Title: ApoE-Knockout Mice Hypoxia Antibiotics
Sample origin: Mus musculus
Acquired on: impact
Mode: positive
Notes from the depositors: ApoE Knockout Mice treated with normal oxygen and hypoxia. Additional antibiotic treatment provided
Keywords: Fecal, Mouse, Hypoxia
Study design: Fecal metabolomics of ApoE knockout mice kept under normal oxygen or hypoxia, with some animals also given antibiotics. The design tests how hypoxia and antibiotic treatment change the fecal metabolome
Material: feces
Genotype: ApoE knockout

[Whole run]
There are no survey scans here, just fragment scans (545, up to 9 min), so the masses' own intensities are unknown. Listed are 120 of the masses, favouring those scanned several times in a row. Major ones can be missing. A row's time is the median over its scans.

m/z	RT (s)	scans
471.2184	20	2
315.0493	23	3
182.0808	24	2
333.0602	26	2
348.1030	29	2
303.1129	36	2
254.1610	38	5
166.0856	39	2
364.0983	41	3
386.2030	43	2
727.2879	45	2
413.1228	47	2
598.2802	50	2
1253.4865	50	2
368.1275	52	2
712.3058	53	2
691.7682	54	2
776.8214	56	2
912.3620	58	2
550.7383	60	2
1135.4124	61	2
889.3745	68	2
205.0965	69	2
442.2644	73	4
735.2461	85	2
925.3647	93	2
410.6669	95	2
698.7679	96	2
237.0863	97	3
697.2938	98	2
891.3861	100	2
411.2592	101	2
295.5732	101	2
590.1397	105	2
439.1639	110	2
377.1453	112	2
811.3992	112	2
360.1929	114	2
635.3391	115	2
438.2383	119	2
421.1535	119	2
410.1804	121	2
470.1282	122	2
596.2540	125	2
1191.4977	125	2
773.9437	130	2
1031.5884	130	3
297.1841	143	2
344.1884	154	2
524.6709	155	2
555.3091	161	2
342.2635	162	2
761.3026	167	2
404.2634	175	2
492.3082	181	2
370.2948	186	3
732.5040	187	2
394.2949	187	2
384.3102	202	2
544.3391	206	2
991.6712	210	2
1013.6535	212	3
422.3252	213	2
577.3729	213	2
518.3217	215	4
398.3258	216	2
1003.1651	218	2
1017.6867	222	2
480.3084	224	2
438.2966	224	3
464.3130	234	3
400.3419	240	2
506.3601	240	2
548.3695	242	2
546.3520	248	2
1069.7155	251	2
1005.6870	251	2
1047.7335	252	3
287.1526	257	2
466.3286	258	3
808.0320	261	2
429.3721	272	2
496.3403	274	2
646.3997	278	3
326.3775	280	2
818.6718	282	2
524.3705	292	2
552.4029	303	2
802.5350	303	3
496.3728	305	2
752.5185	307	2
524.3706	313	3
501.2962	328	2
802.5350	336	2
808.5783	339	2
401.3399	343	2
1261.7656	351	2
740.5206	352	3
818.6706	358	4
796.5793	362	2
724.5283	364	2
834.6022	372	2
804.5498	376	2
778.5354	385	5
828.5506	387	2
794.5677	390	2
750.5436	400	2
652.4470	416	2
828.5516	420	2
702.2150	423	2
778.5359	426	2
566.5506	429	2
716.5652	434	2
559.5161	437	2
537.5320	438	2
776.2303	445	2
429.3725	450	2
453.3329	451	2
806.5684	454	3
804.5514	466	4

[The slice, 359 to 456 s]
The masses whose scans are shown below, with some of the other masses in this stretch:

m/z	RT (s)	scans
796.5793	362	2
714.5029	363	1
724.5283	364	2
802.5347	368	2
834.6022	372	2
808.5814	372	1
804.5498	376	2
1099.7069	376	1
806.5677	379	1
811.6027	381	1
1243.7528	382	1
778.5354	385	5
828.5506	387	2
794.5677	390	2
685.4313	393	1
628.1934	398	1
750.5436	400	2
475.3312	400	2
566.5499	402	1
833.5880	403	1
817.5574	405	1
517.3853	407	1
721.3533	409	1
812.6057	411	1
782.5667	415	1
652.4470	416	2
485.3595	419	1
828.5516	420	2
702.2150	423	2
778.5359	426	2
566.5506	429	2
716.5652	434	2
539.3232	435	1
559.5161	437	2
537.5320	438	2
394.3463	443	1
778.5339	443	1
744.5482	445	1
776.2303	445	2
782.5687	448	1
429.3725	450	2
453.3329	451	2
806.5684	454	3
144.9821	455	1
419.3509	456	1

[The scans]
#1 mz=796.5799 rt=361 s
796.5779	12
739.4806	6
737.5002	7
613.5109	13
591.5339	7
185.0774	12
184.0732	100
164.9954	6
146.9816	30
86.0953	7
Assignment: Ion formula probably C45H83NO8P+.
Fragment ions:
- 86.0953 C5H12N+
- 184.0732 C5H15NO4P+
- 591.5339 C38H71O4+
- 796.5779 C45H83NO8P+ precursor

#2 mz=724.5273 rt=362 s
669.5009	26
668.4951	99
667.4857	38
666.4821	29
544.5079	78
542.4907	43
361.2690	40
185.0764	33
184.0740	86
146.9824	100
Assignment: Ion formula probably C41H75NO7P+. Another ion of the same compound would help confirm this.

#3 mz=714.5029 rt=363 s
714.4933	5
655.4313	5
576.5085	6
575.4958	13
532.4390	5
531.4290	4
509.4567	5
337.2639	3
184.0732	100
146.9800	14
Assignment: Ion formula probably C37H74NNaO8P+. Confidence 0.59. Likely class: Glycerophospholipids.
Fragment ions:
- 576.5085 C33H71NO4P+
- 655.4313 C34H65NaO8P+ (C3H9N lost)

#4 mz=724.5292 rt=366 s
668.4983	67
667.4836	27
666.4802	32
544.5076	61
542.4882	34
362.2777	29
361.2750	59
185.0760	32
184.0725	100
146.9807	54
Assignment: No formula scored well. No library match.

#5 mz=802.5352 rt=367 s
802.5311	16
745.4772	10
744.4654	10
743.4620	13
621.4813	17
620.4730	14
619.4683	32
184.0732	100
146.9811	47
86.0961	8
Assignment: The ion is C44H78NNaO8P+. Confidence 0.94. Likely class: Glycerophospholipids.
Fragment ions:
- 86.0961 C5H12N+
- 146.9811 C2H5NaO4P+
- 743.4620 C41H69NaO8P+ (C3H9N lost)
- 744.4654 C41H70NaO8P+•
- 745.4772 C41H71NaO8P+ (C3H7N lost)
- 802.5311 C44H78NNaO8P+ precursor

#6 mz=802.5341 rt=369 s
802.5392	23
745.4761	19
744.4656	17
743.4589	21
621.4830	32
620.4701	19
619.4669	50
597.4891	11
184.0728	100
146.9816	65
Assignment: The ion is C44H78NNaO8P+. Confidence 0.92. Likely class: Glycerophospholipids.
Fragment ions:
- 146.9816 C2H5NaO4P+
- 743.4589 C41H69NaO8P+ (C3H9N lost)
- 744.4656 C41H70NaO8P+•
- 745.4761 C41H71NaO8P+ (C3H7N lost)
- 802.5392 C44H78NNaO8P+ precursor

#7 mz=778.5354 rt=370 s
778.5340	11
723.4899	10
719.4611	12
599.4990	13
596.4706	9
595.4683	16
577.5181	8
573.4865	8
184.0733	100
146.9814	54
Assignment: Lipid PC 36:6 (C44H76NO8P, [M+H]+); chains and positions are not fixed. Confidence 0.98.
Fragment ions:
- 184.0733 C5H15NO4P+
- 573.4865 C37H65O4+
- 577.5181 C37H69O4+
- 599.4990 C39H67O4+
- 719.4611 C41H68O8P+ (C3H9N lost)
- 778.5340 C44H77NO8P+ precursor

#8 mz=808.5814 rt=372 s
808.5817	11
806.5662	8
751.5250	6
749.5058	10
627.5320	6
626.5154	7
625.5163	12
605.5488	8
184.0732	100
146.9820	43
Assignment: Ion formula probably C44H84NNaO8P+. Confidence 0.88. Likely class: Glycerophospholipids. A better scan would help confirm this.
Fragment ions:
- 146.9820 C2H5NaO4P+
- 605.5488 C39H73O4+
- 749.5058 C41H75NaO8P+ (C3H9N lost)
- 808.5817 C44H84NNaO8P+ precursor

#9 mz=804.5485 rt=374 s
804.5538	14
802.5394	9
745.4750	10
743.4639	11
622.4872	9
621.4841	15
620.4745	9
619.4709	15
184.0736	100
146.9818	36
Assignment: Likely the lipid PC 38:7 (C46H78NO8P, [M+H]+). Confidence 0.89.
Fragment ions:
- 184.0736 C5H15NO4P+
- 619.4709 C41H63O4+
- 745.4750 C43H70O8P+ (C3H9N lost)
- 804.5538 C46H79NO8P+ precursor

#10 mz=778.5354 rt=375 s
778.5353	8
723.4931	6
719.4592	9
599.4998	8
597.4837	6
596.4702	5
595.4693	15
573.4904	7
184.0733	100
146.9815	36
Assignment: Lipid PC 36:6 (C44H76NO8P, [M+H]+); chains and positions are not fixed. Confidence 0.99.
Fragment ions:
- 184.0733 C5H15NO4P+
- 599.4998 C39H67O4+
- 719.4592 C41H68O8P+ (C3H9N lost)
- 723.4931 C41H72O8P+ (C3H5N lost)
- 778.5353 C44H77NO8P+ precursor

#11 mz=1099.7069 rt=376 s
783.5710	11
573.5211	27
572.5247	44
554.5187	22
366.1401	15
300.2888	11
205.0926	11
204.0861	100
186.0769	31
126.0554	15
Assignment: Ion formula probably C54H103N2O20+. Confidence 0.75.
Fragment ions:
- 126.0554 C6H8NO2+
- 204.0861 C8H14NO5+
- 300.2888 C18H38NO2+
- 783.5710 C43H79N2O10+

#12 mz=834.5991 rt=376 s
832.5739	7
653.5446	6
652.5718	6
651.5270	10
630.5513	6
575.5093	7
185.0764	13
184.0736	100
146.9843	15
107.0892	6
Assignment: Lipid PC 40:6 (C48H84NO8P, [M+H]+); chains and positions are not fixed. Confidence 0.90.
Fragment ions:
- 146.9843 C4H4O4P+
- 184.0736 C5H15NO4P+
- 653.5446 C36H78O7P+

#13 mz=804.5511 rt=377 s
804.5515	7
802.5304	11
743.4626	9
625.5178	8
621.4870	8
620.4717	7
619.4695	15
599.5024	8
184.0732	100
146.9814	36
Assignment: Likely the lipid PC 38:7 (C46H78NO8P, [M+H]+). Confidence 0.89.
Fragment ions:
- 184.0732 C5H15NO4P+
- 599.5024 C39H67O4+
- 621.4870 C41H65O4+
- 625.5178 C41H69O4+
- 804.5515 C46H79NO8P+ precursor

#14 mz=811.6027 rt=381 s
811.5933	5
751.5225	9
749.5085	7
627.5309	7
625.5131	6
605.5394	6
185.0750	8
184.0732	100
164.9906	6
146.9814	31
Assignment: Likely the lipid PC 38:4 (C46H84NO8P, [M+H]+). What was isolated is the M+1 isotope of that ion. Confidence 0.71.

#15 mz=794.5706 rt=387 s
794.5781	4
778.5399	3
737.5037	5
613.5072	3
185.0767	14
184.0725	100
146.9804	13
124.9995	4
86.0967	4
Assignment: Likely formula C45H80NO8P ([M+H]+, ion C45H81NO8P+). Confidence 0.88. Likely class: Glycerophospholipids. A better scan would help confirm this.
Fragment ions:
- 124.9995 C2H6O4P+
- 184.0725 C5H15NO4P+

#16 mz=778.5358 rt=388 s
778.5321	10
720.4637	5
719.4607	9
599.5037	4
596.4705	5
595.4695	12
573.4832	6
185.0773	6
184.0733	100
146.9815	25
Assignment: Lipid PC 36:6 (C44H76NO8P, [M+H]+); chains and positions are not fixed. Confidence 0.99.
Fragment ions:
- 184.0733 C5H15NO4P+
- 573.4832 C37H65O4+
- 719.4607 C41H68O8P+ (C3H9N lost)
- 778.5321 C44H77NO8P+ precursor

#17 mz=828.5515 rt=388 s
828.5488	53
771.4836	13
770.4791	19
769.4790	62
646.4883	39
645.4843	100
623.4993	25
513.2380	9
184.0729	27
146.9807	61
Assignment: The ion is C46H80NNaO8P+. Confidence 0.98. Likely class: Glycerophospholipids.
Fragment ions:
- 146.9807 C2H5NaO4P+
- 513.2380 C27H39NaO6P+
- 828.5488 C46H80NNaO8P+ precursor

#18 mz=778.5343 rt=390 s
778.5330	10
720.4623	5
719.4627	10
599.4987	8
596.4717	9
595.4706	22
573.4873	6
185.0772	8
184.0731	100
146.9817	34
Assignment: Lipid PC 36:6 (C44H76NO8P, [M+H]+); chains and positions are not fixed. Confidence 0.99.
Fragment ions:
- 184.0731 C5H15NO4P+
- 573.4873 C37H65O4+
- 595.4706 C39H63O4+
- 599.4987 C39H67O4+
- 719.4627 C41H68O8P+ (C3H9N lost)
- 778.5330 C44H77NO8P+ precursor

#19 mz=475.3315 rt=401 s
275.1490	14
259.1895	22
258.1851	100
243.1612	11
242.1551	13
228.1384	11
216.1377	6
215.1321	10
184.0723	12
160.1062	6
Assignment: Ion formula probably C31H43N2O2+. A better scan would help confirm this. Confidence 0.74.
Fragment ions:
- 216.1377 C14H18NO+
- 228.1384 C15H18NO+
- 243.1612 C16H21NO+•
- 258.1851 C17H24NO+

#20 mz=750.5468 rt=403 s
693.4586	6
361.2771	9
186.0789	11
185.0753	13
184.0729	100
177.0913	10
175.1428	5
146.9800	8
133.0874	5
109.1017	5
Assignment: [M+H]+ of C40H80NO7PS; a weak lead is CCCCCCCCCCCCCCCC(=O)OCC(COP([O-])(=S)OCC[N+](C)(C)C)OC(=O)CCCCCCCCCCCCCCC or something close to it. Confidence 0.50. Likely class: Glycerophospholipids.
Fragment ions:
- 109.1017 C8H13+
- 177.0913 C11H13O2+
- 184.0729 C5H15NO4P+
- 361.2771 C20H41O3S+

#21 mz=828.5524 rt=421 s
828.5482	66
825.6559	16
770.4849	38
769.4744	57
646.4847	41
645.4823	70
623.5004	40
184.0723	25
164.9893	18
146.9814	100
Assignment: The ion is C46H80NNaO8P+. Confidence 0.98. Likely class: Glycerophospholipids.
Fragment ions:
- 146.9814 C2H5NaO4P+
- 769.4744 C43H71NaO8P+ (C3H9N lost)
- 770.4849 C43H72NaO8P+•
- 828.5482 C46H80NNaO8P+ precursor

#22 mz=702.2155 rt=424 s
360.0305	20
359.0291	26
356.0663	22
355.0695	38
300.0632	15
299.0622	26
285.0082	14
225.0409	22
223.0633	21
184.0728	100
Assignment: Likely siloxane background ion. Confidence 0.95.

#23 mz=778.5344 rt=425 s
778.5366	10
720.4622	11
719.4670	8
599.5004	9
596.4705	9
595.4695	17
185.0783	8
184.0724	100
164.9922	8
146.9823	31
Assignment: Lipid PC 36:6 (C44H76NO8P, [M+H]+); chains and positions are not fixed. Confidence 0.93.
Fragment ions:
- 184.0724 C5H15NO4P+
- 599.5004 C39H67O4+
- 778.5366 C44H77NO8P+ precursor

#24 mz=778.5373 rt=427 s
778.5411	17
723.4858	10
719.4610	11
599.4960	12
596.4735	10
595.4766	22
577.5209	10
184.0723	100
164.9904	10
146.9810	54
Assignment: Likely formula C44H76NO8P ([M+H]+, ion C44H77NO8P+). Confidence 0.89. Likely class: Glycerophospholipids.
Fragment ions:
- 184.0723 C5H15NO4P+
- 577.5209 C40H67NO+•
- 719.4610 C41H68O8P+ (C3H9N lost)
- 778.5411 C44H77NO8P+ precursor

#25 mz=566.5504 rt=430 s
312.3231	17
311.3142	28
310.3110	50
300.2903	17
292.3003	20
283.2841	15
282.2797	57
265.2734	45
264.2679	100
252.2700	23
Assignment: Level 3: Cer 18:1;O2/18:0 | C36H71NO3 | [M+H]+.
Fragment ions:
- 264.2679 C18H34N+

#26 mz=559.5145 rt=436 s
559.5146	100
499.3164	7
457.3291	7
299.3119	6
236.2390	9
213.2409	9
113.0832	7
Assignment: Ion formula probably C34H68N2NaO2+. Another ion of the same compound would help confirm this.

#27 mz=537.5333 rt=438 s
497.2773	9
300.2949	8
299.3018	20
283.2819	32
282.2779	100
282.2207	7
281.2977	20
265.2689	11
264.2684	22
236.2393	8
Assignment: Likely formula C34H68N2O2 ([M+H]+, ion C34H69N2O2+). A better scan would help confirm this. Confidence 0.71.
Structure candidates for C34H68N2O2 [M+H]+, most likely first:
- N-[2-(hexadecanoylamino)ethyl]hexadecanamide, CCCCCCCCCCCCCCCC(=O)NCCNC(=O)CCCCCCCCCCCCCCC: 0.25
- 2-hexyl-N-[2-(2-hexyldecanoylamino)ethyl]decanamide, CCCCCCCCC(CCCCCC)C(=O)NCCNC(=O)C(CCCCCC)CCCCCCCC: 0.03
- other: 0.72
Fragment ions:
- 264.2684 C18H34N+
- 282.2779 C18H36NO+

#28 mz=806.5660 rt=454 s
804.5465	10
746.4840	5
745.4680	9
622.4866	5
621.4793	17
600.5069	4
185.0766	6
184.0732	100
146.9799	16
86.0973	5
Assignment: Likely formula C46H80NO8P ([M+H]+, ion C46H81NO8P+). Confidence 0.91. Likely class: Glycerophospholipids.
Fragment ions:
- 184.0732 C5H15NO4P+
- 600.5069 C35H71NO4P+

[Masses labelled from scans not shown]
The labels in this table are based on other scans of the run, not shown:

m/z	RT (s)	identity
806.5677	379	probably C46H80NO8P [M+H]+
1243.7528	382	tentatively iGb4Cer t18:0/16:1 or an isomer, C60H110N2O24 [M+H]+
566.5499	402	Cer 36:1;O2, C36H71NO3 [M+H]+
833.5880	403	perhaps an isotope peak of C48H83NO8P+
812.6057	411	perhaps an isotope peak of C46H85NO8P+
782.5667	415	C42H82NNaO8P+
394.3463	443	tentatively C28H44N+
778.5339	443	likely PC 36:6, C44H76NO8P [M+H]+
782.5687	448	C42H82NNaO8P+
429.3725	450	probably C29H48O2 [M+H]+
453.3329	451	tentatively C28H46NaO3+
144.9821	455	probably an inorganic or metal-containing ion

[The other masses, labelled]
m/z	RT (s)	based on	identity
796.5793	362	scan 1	tentatively C45H83NO8P+
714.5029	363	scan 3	tentatively C37H74NNaO8P+
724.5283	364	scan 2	tentatively C41H75NO7P+
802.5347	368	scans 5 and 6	C44H78NNaO8P+
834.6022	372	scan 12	PC 40:6, C48H84NO8P [M+H]+
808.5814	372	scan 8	tentatively C44H84NNaO8P+
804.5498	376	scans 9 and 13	likely PC 38:7, C46H78NO8P [M+H]+
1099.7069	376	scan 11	tentatively C54H103N2O20+
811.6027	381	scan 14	perhaps an isotope peak of C46H85NO8P+
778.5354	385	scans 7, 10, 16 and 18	PC 36:6, C44H76NO8P [M+H]+
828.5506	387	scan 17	C46H80NNaO8P+
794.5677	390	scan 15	probably C45H80NO8P [M+H]+
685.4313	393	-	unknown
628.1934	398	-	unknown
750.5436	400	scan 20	tentatively CCCCCCCCCCCCCCCC(=O)OCC(COP([O-])(=S)OCC[N+](C)(C)C)OC(=O)CCCCCCCCCCCCCCC or an isomer, C40H80NO7PS [M+H]+
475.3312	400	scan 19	tentatively C31H43N2O2+
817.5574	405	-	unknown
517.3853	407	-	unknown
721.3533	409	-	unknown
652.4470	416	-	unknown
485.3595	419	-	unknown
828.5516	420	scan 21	C46H80NNaO8P+
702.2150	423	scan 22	probably a siloxane background ion
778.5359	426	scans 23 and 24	PC 36:6, C44H76NO8P [M+H]+
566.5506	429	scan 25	Cer 18:1;O2/18:0, C36H71NO3 [M+H]+
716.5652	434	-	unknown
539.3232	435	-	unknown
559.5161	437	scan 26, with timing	probably [M+Na]+ of the molecule that gives 537.5320 (C34H68N2O2)
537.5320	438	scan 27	probably C34H68N2O2 [M+H]+
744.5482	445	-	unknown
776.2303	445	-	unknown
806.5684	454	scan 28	probably C46H80NO8P [M+H]+
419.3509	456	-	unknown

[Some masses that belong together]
- At 438 s, 2 masses probably come from one molecule, C34H68N2O2: 537.5320 [M+H]+ and 559.5161 [M+Na]+.